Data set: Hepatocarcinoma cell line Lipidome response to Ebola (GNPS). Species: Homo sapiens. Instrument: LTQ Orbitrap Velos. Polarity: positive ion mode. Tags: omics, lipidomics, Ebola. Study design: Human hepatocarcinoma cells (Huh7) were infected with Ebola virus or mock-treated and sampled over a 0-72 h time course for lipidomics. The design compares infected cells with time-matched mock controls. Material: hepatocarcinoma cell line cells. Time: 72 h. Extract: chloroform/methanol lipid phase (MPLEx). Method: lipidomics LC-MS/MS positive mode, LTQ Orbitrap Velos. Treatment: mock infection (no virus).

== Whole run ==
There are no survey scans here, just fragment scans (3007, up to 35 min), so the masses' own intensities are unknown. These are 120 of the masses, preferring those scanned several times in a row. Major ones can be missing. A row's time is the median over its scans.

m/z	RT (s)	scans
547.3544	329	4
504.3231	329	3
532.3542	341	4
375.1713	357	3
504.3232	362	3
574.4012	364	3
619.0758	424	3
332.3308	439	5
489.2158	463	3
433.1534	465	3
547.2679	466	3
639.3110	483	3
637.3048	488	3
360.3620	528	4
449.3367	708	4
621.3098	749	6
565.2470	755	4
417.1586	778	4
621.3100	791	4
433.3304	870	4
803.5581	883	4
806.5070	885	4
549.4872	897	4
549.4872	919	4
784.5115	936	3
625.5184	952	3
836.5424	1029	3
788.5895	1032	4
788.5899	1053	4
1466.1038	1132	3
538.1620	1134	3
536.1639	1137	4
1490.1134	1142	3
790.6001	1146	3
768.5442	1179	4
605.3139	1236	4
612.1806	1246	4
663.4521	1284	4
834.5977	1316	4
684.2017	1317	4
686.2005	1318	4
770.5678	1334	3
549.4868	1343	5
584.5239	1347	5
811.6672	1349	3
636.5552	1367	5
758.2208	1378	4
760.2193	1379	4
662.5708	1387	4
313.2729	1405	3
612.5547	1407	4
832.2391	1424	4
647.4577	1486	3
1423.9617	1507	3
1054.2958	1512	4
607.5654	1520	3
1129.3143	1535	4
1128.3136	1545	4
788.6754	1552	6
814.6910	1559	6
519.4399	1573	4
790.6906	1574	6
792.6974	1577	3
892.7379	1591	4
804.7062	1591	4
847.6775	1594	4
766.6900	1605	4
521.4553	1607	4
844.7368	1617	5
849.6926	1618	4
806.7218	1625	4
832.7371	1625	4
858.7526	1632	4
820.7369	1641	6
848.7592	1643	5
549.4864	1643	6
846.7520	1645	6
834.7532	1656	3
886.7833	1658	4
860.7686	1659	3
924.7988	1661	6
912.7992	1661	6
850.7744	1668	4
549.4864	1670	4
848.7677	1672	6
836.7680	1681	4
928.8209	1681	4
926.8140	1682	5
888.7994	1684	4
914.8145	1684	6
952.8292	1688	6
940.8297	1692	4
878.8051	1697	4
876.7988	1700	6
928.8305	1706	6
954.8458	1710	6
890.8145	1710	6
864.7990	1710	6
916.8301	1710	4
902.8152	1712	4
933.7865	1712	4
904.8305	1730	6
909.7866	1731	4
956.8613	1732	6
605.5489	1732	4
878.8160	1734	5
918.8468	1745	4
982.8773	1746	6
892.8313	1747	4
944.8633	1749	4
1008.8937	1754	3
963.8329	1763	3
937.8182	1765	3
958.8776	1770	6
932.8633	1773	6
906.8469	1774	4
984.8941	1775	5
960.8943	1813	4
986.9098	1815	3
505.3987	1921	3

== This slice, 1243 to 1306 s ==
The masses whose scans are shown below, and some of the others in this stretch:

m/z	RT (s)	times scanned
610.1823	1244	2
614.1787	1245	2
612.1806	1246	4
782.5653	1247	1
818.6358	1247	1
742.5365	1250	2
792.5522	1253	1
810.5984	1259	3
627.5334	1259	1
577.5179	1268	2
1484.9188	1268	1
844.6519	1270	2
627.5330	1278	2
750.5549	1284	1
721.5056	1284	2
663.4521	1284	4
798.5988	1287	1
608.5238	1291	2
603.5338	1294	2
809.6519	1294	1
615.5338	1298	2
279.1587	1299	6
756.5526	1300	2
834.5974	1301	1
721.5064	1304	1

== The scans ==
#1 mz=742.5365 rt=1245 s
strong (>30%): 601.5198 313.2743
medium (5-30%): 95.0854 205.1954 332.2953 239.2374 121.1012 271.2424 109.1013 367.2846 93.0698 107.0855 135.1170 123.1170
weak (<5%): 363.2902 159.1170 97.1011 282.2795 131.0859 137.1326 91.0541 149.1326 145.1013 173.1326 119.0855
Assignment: Lipid: PE 36:3 (C41H76NO8P, [M+H]+). Sum composition; the individual chains are not resolved.
Fragment ions: 601.5198 C39H69O4+; 367.2846 C22H39O4+; 332.2953 C22H38NO+; 313.2743 C19H37O3+; 271.2424 C20H31+; 239.2374 C16H31O+; 205.1954 C15H25+; 135.1170 C10H15+; 123.1170 C9H15+; 121.1012 C9H13+; 109.1013 C8H13+; 107.0855 C8H11+; 95.0854 C7H11+; 93.0698 C7H9+

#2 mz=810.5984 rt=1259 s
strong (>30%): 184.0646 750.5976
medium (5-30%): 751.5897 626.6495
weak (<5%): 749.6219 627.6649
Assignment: Likely the lipid PC 38:4 (C46H84NO8P, [M+H]+).
Fragment ions: 751.5897 C44H82NO6P+•

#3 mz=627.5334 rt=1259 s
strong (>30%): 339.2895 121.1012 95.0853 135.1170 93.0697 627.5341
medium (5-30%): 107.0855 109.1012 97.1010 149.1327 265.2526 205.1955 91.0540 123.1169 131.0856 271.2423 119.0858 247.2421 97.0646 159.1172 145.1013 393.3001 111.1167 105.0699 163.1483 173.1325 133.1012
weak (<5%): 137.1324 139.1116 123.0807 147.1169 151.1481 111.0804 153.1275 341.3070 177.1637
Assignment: Ion C41H71O4+, likely [M+H-H2O]+ of C41H72O5; structure open.
Fragment ions: 627.5341 precursor; 393.3001 C24H41O4+; 339.2895 C21H39O3+; 271.2423 C20H31+; 265.2526 C18H33O+; 247.2421 C18H31+; 205.1955 C15H25+; 173.1325 C13H17+; 163.1483 C12H19+; 159.1172 C12H15+; 149.1327 C11H17+; 145.1013 C11H13+; 137.1324 C10H17+; 135.1170 C10H15+; 133.1012 C10H13+; 131.0856 C10H11+; 123.1169 C9H15+; 121.1012 C9H13+; 119.0858 C9H11+; 111.1167 C8H15+; 109.1012 C8H13+; 107.0855 C8H11+; 105.0699 C8H9+; 97.1010 C7H13+; 97.0646 C6H9O+; 95.0853 C7H11+; 93.0697 C7H9+; 91.0540 C7H7+

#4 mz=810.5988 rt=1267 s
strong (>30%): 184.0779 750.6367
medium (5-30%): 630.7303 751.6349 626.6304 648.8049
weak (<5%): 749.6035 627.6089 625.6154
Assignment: Best ion formula, uncertain: C46H85NO8P+. Some main peaks are unassigned, so the spectrum may be mixed.

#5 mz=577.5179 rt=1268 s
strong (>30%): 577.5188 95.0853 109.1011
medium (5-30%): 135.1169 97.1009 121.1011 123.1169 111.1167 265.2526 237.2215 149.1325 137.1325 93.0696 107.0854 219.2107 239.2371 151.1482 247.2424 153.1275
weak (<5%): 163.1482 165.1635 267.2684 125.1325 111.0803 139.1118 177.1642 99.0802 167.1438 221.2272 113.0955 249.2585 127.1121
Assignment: Ion formula C37H69O4+; adduct and structure open. Class: Glycerolipids.
Fragment ions: 577.5188 precursor; 267.2684 C18H35O+; 265.2526 C18H33O+; 247.2424 C18H31+; 239.2371 C16H31O+; 237.2215 C16H29O+; 219.2107 C16H27+; 165.1635 C12H21+; 163.1482 C12H19+; 153.1275 C10H17O+; 151.1482 C11H19+; 149.1325 C11H17+; 139.1118 C9H15O+; 137.1325 C10H17+; 135.1169 C10H15+; 125.1325 C9H17+; 123.1169 C9H15+; 121.1011 C9H13+; 111.1167 C8H15+; 111.0803 C7H11O+; 109.1011 C8H13+; 107.0854 C8H11+; 97.1009 C7H13+; 95.0853 C7H11+; 93.0696 C7H9+

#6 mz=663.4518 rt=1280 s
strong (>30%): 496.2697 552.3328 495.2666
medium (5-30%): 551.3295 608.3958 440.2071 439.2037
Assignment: Likely Tris(2,4-di-tert-butylphenyl)phosphate, CC(C)(C)c1ccc(OP(=O)(Oc2ccc(C(C)(C)C)cc2C(C)(C)C)Oc2ccc(C(C)(C)C)cc2C(C)(C)C)c(C(C)(C)C)c1 (C42H63O4P, [M+H]+).

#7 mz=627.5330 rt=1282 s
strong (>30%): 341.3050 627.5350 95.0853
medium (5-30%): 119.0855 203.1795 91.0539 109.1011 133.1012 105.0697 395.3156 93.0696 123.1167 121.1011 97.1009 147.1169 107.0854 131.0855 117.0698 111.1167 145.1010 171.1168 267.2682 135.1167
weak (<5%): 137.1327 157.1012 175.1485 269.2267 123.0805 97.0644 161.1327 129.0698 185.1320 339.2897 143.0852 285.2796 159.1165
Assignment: Ion C41H71O4+, likely [M+H-H2O]+ of C41H72O5; structure open. Class: Glycerolipids.
Fragment ions: 627.5350 precursor; 395.3156 C24H43O4+; 341.3050 C21H41O3+; 269.2267 C20H29+; 267.2682 C18H35O+; 203.1795 C15H23+; 175.1485 C13H19+; 171.1168 C13H15+; 161.1327 C12H17+; 157.1012 C12H13+; 147.1169 C11H15+; 145.1010 C11H13+; 137.1327 C10H17+; 135.1167 C10H15+; 133.1012 C10H13+; 131.0855 C10H11+; 123.1167 C9H15+; 123.0805 C8H11O+; 121.1011 C9H13+; 119.0855 C9H11+; 117.0698 C9H9+; 111.1167 C8H15+; 109.1011 C8H13+; 107.0854 C8H11+; 105.0697 C8H9+; 97.1009 C7H13+; 97.0644 C6H9O+; 95.0853 C7H11+; 93.0696 C7H9+; 91.0539 C7H7+

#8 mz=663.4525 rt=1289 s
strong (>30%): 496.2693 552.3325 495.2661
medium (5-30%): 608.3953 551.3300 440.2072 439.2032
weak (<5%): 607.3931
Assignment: Likely Tris(2,4-di-tert-butylphenyl)phosphate, CC(C)(C)c1ccc(OP(=O)(Oc2ccc(C(C)(C)C)cc2C(C)(C)C)Oc2ccc(C(C)(C)C)cc2C(C)(C)C)c(C(C)(C)C)c1 (C42H63O4P, [M+H]+).

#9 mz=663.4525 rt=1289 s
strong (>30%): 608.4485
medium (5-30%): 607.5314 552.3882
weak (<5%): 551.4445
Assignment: Ion formula C42H64O4P+; adduct and structure open. A better scan would help confirm this. Some main peaks are unassigned, so the spectrum may be mixed.

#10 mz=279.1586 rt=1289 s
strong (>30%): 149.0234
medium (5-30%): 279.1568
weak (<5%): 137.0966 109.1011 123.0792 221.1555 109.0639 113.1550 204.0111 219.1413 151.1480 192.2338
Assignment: [M+H]+ of C16H22O4; a weak lead is Dibutyl phthalate, CCCCOC(=O)c1ccccc1C(=O)OCCCC or something close to it. Class: Benzene and substituted derivatives.
Fragment ions: 279.1568 precursor; 149.0234 C8H5O3+; 137.0966 C9H13O+; 109.1011 C8H13+

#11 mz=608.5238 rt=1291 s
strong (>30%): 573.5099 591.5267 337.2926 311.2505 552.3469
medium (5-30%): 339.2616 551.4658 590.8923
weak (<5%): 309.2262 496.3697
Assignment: Tentatively the lipid Cer 37:3;O4 (C37H69NO5, [M+H]+).

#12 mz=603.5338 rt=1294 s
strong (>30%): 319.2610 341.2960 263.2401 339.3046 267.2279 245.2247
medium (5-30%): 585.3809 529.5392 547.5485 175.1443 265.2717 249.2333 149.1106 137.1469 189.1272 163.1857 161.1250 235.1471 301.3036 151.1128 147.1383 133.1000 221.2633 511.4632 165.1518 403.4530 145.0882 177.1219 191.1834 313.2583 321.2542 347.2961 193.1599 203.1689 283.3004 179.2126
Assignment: Best ion formula, uncertain: C39H71O4+.

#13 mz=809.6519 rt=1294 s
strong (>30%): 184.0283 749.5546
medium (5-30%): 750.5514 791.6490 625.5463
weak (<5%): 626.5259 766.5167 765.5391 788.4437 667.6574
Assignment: Best ion formula, uncertain: C47H90N2O6P+. A better scan would help confirm this.

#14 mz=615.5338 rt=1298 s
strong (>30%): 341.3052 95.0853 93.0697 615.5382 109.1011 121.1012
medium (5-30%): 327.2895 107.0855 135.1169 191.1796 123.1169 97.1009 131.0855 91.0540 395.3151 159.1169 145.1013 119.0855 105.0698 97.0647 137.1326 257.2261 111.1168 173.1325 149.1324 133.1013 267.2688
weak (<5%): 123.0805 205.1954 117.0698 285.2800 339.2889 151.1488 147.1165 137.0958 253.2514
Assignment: Best ion formula, uncertain: C40H71O4+. Class: Glycerolipids.
Fragment ions: 615.5382 precursor; 395.3151 C24H43O4+; 341.3052 C21H41O3+; 327.2895 C20H39O3+; 267.2688 C18H35O+; 257.2261 C19H29+; 205.1954 C15H25+; 191.1796 C14H23+; 173.1325 C13H17+; 159.1169 C12H15+; 149.1324 C11H17+; 145.1013 C11H13+; 137.1326 C10H17+; 135.1169 C10H15+; 133.1013 C10H13+; 131.0855 C10H11+; 123.1169 C9H15+; 123.0805 C8H11O+; 121.1012 C9H13+; 119.0855 C9H11+; 117.0698 C9H9+; 111.1168 C8H15+; 109.1011 C8H13+; 107.0855 C8H11+; 105.0698 C8H9+; 97.1009 C7H13+; 97.0647 C6H9O+; 95.0853 C7H11+; 93.0697 C7H9+; 91.0540 C7H7+

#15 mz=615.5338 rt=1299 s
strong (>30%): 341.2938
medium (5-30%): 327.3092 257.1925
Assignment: Best ion formula, uncertain: C40H71O4+. A better scan would help confirm this. Some main peaks are unassigned, so the spectrum may be mixed.

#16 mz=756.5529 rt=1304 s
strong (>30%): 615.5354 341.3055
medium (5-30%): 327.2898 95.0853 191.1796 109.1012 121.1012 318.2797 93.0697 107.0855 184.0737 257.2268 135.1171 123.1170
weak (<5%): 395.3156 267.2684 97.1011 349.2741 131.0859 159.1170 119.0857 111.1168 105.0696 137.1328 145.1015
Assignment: Ion formula C42H79NO8P+; adduct and structure open. Class: Glycerophospholipids.
Fragment ions: 615.5354 C40H71O4+; 395.3156 C24H43O4+; 341.3055 C21H41O3+; 327.2898 C20H39O3+; 318.2797 C21H36NO+; 267.2684 C18H35O+; 257.2268 C19H29+; 191.1796 C14H23+; 184.0737 C5H15NO4P+; 135.1171 C10H15+; 123.1170 C9H15+; 121.1012 C9H13+; 109.1012 C8H13+; 107.0855 C8H11+; 95.0853 C7H11+; 93.0697 C7H9+

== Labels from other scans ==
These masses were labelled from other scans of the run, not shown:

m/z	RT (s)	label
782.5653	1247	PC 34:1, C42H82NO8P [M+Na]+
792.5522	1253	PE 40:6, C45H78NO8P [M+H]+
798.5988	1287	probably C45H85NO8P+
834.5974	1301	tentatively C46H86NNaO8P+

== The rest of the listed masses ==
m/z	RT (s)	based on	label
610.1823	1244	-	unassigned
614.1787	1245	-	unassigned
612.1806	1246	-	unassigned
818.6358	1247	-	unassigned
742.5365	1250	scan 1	PE 36:3, C41H76NO8P [M+H]+
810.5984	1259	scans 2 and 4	likely PC 38:4, C46H84NO8P [M+H]+
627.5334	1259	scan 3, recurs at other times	probably C41H72O5 [M+H-H2O]+ (perhaps background, or a peak's tail)
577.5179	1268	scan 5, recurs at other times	C37H69O4+ (perhaps background, or a peak's tail)
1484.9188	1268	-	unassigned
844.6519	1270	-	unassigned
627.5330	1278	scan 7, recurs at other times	probably C41H72O5 [M+H-H2O]+ (perhaps background, or a peak's tail)
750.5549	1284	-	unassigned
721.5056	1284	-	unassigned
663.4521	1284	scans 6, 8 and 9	likely Tris(2,4-di-tert-butylphenyl)phosphate, C42H63O4P [M+H]+, usually a lab contaminant
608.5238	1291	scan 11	tentatively Cer 37:3;O4, C37H69NO5 [M+H]+
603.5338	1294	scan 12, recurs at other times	tentatively C39H71O4+ (perhaps background, or a peak's tail)
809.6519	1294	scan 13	tentatively C47H90N2O6P+
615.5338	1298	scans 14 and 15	tentatively C40H71O4+
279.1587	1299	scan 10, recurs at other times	tentatively Dibutyl phthalate or an isomer, C16H22O4 [M+H]+, usually a lab contaminant (perhaps background, or a peak's tail)
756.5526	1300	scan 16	C42H79NO8P+
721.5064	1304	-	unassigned